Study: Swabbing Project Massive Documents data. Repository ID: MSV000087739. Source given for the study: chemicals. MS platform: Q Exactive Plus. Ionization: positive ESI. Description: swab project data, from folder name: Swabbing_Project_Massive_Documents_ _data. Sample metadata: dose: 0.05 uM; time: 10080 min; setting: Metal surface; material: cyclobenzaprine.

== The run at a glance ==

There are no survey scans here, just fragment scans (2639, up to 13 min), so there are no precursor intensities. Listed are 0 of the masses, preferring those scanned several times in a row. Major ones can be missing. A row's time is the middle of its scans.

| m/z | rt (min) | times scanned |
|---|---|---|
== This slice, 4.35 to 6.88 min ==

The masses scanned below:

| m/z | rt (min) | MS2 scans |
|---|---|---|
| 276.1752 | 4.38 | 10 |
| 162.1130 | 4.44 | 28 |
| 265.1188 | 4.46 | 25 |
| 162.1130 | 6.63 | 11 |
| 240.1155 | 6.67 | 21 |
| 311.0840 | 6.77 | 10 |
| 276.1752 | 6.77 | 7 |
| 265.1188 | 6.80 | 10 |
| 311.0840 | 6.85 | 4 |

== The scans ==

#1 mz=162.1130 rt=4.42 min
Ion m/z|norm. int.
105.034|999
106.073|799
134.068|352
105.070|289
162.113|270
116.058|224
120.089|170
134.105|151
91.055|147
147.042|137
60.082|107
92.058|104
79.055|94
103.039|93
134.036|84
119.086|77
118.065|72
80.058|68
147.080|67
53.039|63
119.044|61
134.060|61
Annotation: Ion formula C7H16NO3+; adduct and structure open. A better scan would help confirm this. Much of the strong signal is not assigned to this ion.

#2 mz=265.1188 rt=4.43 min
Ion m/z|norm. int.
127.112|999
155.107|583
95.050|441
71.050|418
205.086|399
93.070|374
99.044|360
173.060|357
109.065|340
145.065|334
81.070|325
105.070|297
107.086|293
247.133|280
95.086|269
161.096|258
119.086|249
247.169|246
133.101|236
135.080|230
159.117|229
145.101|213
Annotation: Ion formula C13H17N2O4+; adduct and structure open. Class: Carboxylic acids and derivatives. A better scan would help confirm this.
Fragment ions:
- 205.086 C12H13O3+ (loss of CH4N2O)
- 173.060 C11H9O2+ (loss of C2H8N2O2)
- 161.096 C11H13O+
- 159.117 C12H15+
- 155.107 C9H15O2+
- 145.101 C11H13+
- 145.065 C10H9O+
- 135.080 C9H11O+
- 119.086 C9H11+
- 109.065 C7H9O+
- 107.086 C8H11+
- 105.070 C8H9+
- 99.044 C5H7O2+
- 95.086 C7H11+
- 95.050 C6H7O+
- 93.070 C7H9+
- 81.070 C6H9+
- 71.050 C4H7O+

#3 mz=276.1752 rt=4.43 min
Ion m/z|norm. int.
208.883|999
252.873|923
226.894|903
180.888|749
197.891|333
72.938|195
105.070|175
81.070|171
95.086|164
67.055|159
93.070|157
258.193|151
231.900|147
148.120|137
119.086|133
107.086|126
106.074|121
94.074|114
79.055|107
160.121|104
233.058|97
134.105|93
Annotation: Ion formula C20H22N+; adduct and structure open. A better scan would help confirm this. Much of the strong signal is not assigned to this ion.

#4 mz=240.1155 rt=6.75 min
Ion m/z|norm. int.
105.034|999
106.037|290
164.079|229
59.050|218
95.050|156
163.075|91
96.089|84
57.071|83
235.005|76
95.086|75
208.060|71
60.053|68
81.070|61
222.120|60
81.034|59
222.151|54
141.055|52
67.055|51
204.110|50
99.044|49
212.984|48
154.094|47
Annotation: Best ion formula, uncertain: C13H19ClNO+. A better scan would help confirm this.
Fragment ions:
- 105.034 C7H5O+
- 95.086 C7H11+
- 95.050 C6H7O+
- 81.070 C6H9+
- 81.034 C5H5O+
- 67.055 C5H7+
- 59.050 C3H7O+
- 57.071 C4H9+

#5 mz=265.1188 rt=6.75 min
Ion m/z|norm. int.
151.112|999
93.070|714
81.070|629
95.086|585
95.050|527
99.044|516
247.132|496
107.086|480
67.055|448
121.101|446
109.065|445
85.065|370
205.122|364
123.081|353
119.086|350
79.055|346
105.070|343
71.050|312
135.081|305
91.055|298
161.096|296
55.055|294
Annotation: Ion formula C13H17N2O4+; adduct and structure open. A better scan would help confirm this.
Fragment ions:
- 161.096 C11H13O+
- 151.112 C10H15O+
- 135.081 C9H11O+
- 119.086 C9H11+
- 109.065 C7H9O+
- 107.086 C8H11+
- 105.070 C8H9+
- 99.044 C5H7O2+
- 95.086 C7H11+
- 95.050 C6H7O+
- 93.070 C7H9+
- 91.055 C7H7+
- 85.065 C5H9O+
- 81.070 C6H9+
- 79.055 C6H7+
- 71.050 C4H7O+
- 67.055 C5H7+
- 55.055 C4H7+

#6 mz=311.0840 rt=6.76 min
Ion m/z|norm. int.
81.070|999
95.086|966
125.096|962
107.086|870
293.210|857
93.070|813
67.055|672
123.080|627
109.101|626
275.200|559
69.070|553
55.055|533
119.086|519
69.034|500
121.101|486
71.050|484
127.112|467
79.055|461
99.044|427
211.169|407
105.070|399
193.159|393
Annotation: Low-mass fragments fit 119.086 C9H11+, 109.101 C8H13+, 107.086 C8H11+, 105.070 C8H9+, 95.086 C7H11+, 93.070 C7H9+, 81.070 C6H9+, 79.055 C6H7+, 71.050 C4H7O+, 69.070 C5H9+, 69.034 C4H5O+, 67.055 C5H7+, 55.055 C4H7+. Ranked ion formulas (unconfirmed): C19H16ClO2+, score 0.37; C18H16O3P+, score 0.34.

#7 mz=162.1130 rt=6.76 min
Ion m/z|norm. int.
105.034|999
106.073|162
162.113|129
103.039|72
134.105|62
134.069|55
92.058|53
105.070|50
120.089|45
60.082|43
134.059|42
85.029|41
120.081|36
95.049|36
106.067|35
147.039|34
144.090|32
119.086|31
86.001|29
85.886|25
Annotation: Ion formula C7H16NO3+; adduct and structure open. A better scan would help confirm this. Much of the strong signal is not assigned to this ion.

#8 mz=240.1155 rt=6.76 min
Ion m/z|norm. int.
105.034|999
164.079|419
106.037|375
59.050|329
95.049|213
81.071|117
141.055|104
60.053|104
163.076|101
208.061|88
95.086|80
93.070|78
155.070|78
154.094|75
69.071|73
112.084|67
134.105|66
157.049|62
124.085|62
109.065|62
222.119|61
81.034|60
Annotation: Likely formula C13H18ClNO ([M+H]+, ion C13H19ClNO+). A better scan would help confirm this.
Fragment ions:
- 109.065 C7H9O+
- 105.034 C7H5O+
- 95.086 C7H11+
- 95.049 C6H7O+
- 93.070 C7H9+
- 81.071 C6H9+
- 81.034 C5H5O+
- 69.071 C5H9+
- 59.050 C3H7O+

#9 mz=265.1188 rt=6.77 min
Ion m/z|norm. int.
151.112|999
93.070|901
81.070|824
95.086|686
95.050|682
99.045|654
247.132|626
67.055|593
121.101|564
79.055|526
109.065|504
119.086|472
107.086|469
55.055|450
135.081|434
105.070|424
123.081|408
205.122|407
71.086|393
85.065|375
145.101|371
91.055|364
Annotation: Ion formula C13H17N2O4+; adduct and structure open. A better scan would help confirm this.
Fragment ions:
- 151.112 C10H15O+
- 145.101 C11H13+
- 135.081 C9H11O+
- 119.086 C9H11+
- 109.065 C7H9O+
- 107.086 C8H11+
- 105.070 C8H9+
- 99.045 C5H7O2+
- 95.086 C7H11+
- 95.050 C6H7O+
- 93.070 C7H9+
- 91.055 C7H7+
- 85.065 C5H9O+
- 81.070 C6H9+
- 79.055 C6H7+
- 71.086 C5H11+
- 67.055 C5H7+
- 55.055 C4H7+

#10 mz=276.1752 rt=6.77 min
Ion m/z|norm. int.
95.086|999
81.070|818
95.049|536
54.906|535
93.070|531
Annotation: Best ion formula, uncertain: C20H22N+. A better scan would help confirm this.
Fragment ions:
- 95.086 C7H11+
- 93.070 C7H9+
- 81.070 C6H9+

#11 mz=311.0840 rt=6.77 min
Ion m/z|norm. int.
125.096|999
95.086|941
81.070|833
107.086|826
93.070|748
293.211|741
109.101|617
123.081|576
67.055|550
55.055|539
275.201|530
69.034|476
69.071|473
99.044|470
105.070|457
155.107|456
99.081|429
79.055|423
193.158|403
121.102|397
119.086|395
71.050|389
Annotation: Low-mass fragments fit 119.086 C9H11+, 109.101 C8H13+, 107.086 C8H11+, 105.070 C8H9+, 95.086 C7H11+, 93.070 C7H9+, 81.070 C6H9+, 79.055 C6H7+, 69.071 C5H9+, 69.034 C4H5O+, 67.055 C5H7+, 55.055 C4H7+. Ranked ion formulas (unconfirmed): C18H16O3P+, score 0.44; C19H16ClO2+, score 0.40.

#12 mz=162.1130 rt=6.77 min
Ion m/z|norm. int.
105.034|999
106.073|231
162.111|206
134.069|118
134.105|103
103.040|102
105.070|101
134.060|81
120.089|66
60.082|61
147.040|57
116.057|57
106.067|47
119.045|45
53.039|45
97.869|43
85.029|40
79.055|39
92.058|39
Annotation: Ion formula C7H16NO3+; adduct and structure open. A better scan would help confirm this. Much of the strong signal is not assigned to this ion.

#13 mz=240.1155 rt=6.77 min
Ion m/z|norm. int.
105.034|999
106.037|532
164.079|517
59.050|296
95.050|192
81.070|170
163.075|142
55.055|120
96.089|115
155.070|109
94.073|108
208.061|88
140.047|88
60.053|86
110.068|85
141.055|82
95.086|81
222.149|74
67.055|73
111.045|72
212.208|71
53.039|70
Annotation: Best ion formula, uncertain: C13H19ClNO+. A better scan would help confirm this.
Fragment ions:
- 105.034 C7H5O+
- 95.086 C7H11+
- 95.050 C6H7O+
- 81.070 C6H9+
- 67.055 C5H7+
- 59.050 C3H7O+
- 55.055 C4H7+
- 53.039 C4H5+

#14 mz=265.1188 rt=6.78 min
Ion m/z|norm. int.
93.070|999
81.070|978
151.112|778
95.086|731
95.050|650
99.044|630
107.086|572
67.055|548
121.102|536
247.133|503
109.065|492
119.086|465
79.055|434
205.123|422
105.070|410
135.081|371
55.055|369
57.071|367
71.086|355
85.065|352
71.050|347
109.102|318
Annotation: Ion formula C13H17N2O4+; adduct and structure open. A better scan would help confirm this.
Fragment ions:
- 151.112 C10H15O+
- 135.081 C9H11O+
- 119.086 C9H11+
- 109.102 C8H13+
- 109.065 C7H9O+
- 107.086 C8H11+
- 105.070 C8H9+
- 99.044 C5H7O2+
- 95.086 C7H11+
- 95.050 C6H7O+
- 93.070 C7H9+
- 85.065 C5H9O+
- 81.070 C6H9+
- 79.055 C6H7+
- 71.086 C5H11+
- 71.050 C4H7O+
- 67.055 C5H7+
- 57.071 C4H9+
- 55.055 C4H7+

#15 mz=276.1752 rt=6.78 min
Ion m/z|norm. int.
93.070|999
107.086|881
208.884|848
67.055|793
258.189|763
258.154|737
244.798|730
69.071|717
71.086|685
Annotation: Best ion formula, uncertain: C20H22N+.
Possible structures for C20H21N [M+H]+ (probability):
- 1,5-dimethyl-N,N-diphenylcyclohexa-2,4-dien-1-amine, CC1=CC=CC(C)(N(c2ccccc2)c2ccccc2)C1: 8%
- 2-(1-methylcyclopropyl)-N-(3-phenylphenyl)but-2-en-1-imine, CC=C(C=Nc1cccc(-c2ccccc2)c1)C1(C)CC1: 3%
- not listed: 89%
Fragment ions:
- 107.086 C8H11+
- 93.070 C7H9+
- 71.086 C5H11+
- 69.071 C5H9+
- 67.055 C5H7+

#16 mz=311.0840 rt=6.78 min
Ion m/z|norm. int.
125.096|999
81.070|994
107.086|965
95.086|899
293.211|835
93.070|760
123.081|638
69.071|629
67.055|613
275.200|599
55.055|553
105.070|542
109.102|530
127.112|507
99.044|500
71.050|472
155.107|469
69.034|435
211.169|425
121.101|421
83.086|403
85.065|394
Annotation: Low-mass fragments fit 109.102 C8H13+, 107.086 C8H11+, 105.070 C8H9+, 95.086 C7H11+, 93.070 C7H9+, 85.065 C5H9O+, 83.086 C6H11+, 81.070 C6H9+, 69.071 C5H9+, 69.034 C4H5O+, 67.055 C5H7+, 55.055 C4H7+. Ranked ion formulas (unconfirmed): C19H16ClO2+, score 0.37; C18H16O3P+, score 0.34.

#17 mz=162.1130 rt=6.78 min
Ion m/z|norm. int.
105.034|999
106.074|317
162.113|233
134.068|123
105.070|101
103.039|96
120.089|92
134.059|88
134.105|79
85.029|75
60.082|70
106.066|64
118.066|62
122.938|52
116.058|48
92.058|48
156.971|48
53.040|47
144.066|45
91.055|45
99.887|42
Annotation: Ion formula C7H16NO3+; adduct and structure open. A better scan would help confirm this. Much of the strong signal is not assigned to this ion.

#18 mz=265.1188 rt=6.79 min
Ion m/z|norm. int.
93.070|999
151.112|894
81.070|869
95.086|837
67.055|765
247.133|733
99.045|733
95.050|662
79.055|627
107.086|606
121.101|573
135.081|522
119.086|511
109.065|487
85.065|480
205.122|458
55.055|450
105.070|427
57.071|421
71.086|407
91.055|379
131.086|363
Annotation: Ion formula C13H17N2O4+; adduct and structure open. A better scan would help confirm this.
Fragment ions:
- 151.112 C10H15O+
- 135.081 C9H11O+
- 131.086 C10H11+
- 119.086 C9H11+
- 109.065 C7H9O+
- 107.086 C8H11+
- 105.070 C8H9+
- 99.045 C5H7O2+
- 95.086 C7H11+
- 95.050 C6H7O+
- 93.070 C7H9+
- 91.055 C7H7+
- 85.065 C5H9O+
- 81.070 C6H9+
- 79.055 C6H7+
- 71.086 C5H11+
- 67.055 C5H7+
- 57.071 C4H9+
- 55.055 C4H7+

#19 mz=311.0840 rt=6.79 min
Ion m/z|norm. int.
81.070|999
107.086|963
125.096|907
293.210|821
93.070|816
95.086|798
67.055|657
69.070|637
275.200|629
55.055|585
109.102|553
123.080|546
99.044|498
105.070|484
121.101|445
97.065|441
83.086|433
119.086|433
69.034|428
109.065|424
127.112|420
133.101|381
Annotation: Low-mass fragments fit 119.086 C9H11+, 109.102 C8H13+, 107.086 C8H11+, 105.070 C8H9+, 95.086 C7H11+, 93.070 C7H9+, 83.086 C6H11+, 81.070 C6H9+, 69.070 C5H9+, 69.034 C4H5O+, 67.055 C5H7+, 55.055 C4H7+. Ranked ion formulas (unconfirmed): C18H16O3P+, score 0.37; C19H16ClO2+, score 0.35.

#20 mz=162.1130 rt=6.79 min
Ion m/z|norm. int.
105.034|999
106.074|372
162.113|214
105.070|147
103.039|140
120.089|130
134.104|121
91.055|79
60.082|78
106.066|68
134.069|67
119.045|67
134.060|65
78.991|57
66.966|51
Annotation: Best ion formula, uncertain: C7H16NO3+. Much of the strong signal is not assigned to this ion.

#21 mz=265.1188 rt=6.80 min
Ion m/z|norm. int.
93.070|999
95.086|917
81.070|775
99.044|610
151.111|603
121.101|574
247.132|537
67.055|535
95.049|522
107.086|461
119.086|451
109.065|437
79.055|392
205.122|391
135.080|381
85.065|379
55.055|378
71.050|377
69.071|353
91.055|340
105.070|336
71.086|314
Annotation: Ion formula C13H17N2O4+; adduct and structure open. A better scan would help confirm this.
Fragment ions:
- 151.111 C10H15O+
- 135.080 C9H11O+
- 119.086 C9H11+
- 109.065 C7H9O+
- 107.086 C8H11+
- 105.070 C8H9+
- 99.044 C5H7O2+
- 95.086 C7H11+
- 95.049 C6H7O+
- 93.070 C7H9+
- 91.055 C7H7+
- 85.065 C5H9O+
- 81.070 C6H9+
- 79.055 C6H7+
- 71.086 C5H11+
- 71.050 C4H7O+
- 69.071 C5H9+
- 67.055 C5H7+
- 55.055 C4H7+

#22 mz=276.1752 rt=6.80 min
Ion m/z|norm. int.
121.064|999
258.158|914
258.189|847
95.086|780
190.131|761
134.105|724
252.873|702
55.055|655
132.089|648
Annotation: Ion formula C20H22N+; adduct and structure open. A better scan would help confirm this.

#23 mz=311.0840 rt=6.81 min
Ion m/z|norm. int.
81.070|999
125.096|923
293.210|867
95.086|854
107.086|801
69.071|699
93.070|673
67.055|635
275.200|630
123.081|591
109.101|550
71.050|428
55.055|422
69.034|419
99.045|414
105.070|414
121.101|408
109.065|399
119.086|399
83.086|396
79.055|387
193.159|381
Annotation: Low-mass fragments fit 119.086 C9H11+, 109.101 C8H13+, 107.086 C8H11+, 105.070 C8H9+, 99.045 C5H7O2+, 95.086 C7H11+, 93.070 C7H9+, 83.086 C6H11+, 81.070 C6H9+, 79.055 C6H7+, 71.050 C4H7O+, 69.071 C5H9+, 69.034 C4H5O+, 67.055 C5H7+, 55.055 C4H7+.

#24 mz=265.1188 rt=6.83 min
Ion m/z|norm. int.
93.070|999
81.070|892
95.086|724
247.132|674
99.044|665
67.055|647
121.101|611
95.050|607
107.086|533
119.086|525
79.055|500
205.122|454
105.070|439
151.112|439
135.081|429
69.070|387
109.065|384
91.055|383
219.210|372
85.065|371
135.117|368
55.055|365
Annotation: Ion formula C13H17N2O4+; adduct and structure open. A better scan would help confirm this.
Fragment ions:
- 151.112 C10H15O+
- 135.117 C10H15+
- 135.081 C9H11O+
- 119.086 C9H11+
- 109.065 C7H9O+
- 107.086 C8H11+
- 105.070 C8H9+
- 99.044 C5H7O2+
- 95.086 C7H11+
- 95.050 C6H7O+
- 93.070 C7H9+
- 91.055 C7H7+
- 85.065 C5H9O+
- 81.070 C6H9+
- 79.055 C6H7+
- 69.070 C5H9+
- 67.055 C5H7+
- 55.055 C4H7+

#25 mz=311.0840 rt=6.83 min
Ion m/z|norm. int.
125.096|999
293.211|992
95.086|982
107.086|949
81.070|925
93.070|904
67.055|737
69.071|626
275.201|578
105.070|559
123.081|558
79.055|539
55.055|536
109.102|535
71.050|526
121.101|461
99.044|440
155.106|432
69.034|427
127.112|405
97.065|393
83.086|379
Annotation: Low-mass fragments fit 109.102 C8H13+, 107.086 C8H11+, 105.070 C8H9+, 95.086 C7H11+, 93.070 C7H9+, 83.086 C6H11+, 81.070 C6H9+, 79.055 C6H7+, 71.050 C4H7O+, 69.071 C5H9+, 69.034 C4H5O+, 67.055 C5H7+, 55.055 C4H7+.

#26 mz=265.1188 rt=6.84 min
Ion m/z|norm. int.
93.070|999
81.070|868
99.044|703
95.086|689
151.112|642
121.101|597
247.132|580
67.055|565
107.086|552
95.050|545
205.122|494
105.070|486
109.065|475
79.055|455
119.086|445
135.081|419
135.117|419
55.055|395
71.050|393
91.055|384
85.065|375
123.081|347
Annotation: Ion formula C13H17N2O4+; adduct and structure open. A better scan would help confirm this.
Fragment ions:
- 151.112 C10H15O+
- 135.117 C10H15+
- 135.081 C9H11O+
- 119.086 C9H11+
- 109.065 C7H9O+
- 107.086 C8H11+
- 105.070 C8H9+
- 99.044 C5H7O2+
- 95.086 C7H11+
- 95.050 C6H7O+
- 93.070 C7H9+
- 91.055 C7H7+
- 85.065 C5H9O+
- 81.070 C6H9+
- 79.055 C6H7+
- 71.050 C4H7O+
- 67.055 C5H7+
- 55.055 C4H7+

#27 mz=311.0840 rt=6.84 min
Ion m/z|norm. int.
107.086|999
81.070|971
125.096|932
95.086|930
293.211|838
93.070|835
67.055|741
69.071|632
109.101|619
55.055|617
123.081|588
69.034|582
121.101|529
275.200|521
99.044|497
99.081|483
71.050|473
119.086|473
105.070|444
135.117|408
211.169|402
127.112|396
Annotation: Low-mass fragments fit 119.086 C9H11+, 109.101 C8H13+, 107.086 C8H11+, 105.070 C8H9+, 95.086 C7H11+, 93.070 C7H9+, 81.070 C6H9+, 71.050 C4H7O+, 69.071 C5H9+, 69.034 C4H5O+, 67.055 C5H7+, 55.055 C4H7+. Ranked ion formulas (unconfirmed): C18H16O3P+, score 0.36; C19H16ClO2+, score 0.35.

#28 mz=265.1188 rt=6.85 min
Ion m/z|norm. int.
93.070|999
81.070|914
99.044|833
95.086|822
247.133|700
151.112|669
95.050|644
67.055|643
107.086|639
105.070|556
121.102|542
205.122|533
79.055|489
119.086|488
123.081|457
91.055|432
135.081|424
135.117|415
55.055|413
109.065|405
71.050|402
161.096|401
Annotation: Ion formula C13H17N2O4+; adduct and structure open. A better scan would help confirm this.
Fragment ions:
- 161.096 C11H13O+
- 151.112 C10H15O+
- 135.117 C10H15+
- 135.081 C9H11O+
- 119.086 C9H11+
- 109.065 C7H9O+
- 107.086 C8H11+
- 105.070 C8H9+
- 99.044 C5H7O2+
- 95.086 C7H11+
- 95.050 C6H7O+
- 93.070 C7H9+
- 91.055 C7H7+
- 81.070 C6H9+
- 79.055 C6H7+
- 71.050 C4H7O+
- 67.055 C5H7+
- 55.055 C4H7+

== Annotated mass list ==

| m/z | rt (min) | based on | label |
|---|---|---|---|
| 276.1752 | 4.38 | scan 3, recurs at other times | probably C20H22N+ (the spectrum may be mixed) (perhaps background, or a peak's tail) |
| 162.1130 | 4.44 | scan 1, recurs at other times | probably C7H16NO3+ (the spectrum may be mixed) (perhaps background, or a peak's tail) |
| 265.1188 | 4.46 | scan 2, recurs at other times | probably C13H17N2O4+ (perhaps background, or a peak's tail) |
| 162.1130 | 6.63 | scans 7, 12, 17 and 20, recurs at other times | probably C7H16NO3+ (the spectrum may be mixed) (perhaps background, or a peak's tail) |
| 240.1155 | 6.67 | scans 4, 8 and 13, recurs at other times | probably C13H18ClNO [M+H]+ (perhaps background, or a peak's tail) |
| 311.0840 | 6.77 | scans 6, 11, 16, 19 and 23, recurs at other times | no label (perhaps background, or a peak's tail) |
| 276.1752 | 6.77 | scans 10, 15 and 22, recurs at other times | tentatively C20H22N+ (perhaps background, or a peak's tail) |
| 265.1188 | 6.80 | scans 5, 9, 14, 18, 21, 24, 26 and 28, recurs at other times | probably C13H17N2O4+ (perhaps background, or a peak's tail) |
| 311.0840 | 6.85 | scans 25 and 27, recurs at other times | no label (perhaps background, or a peak's tail) |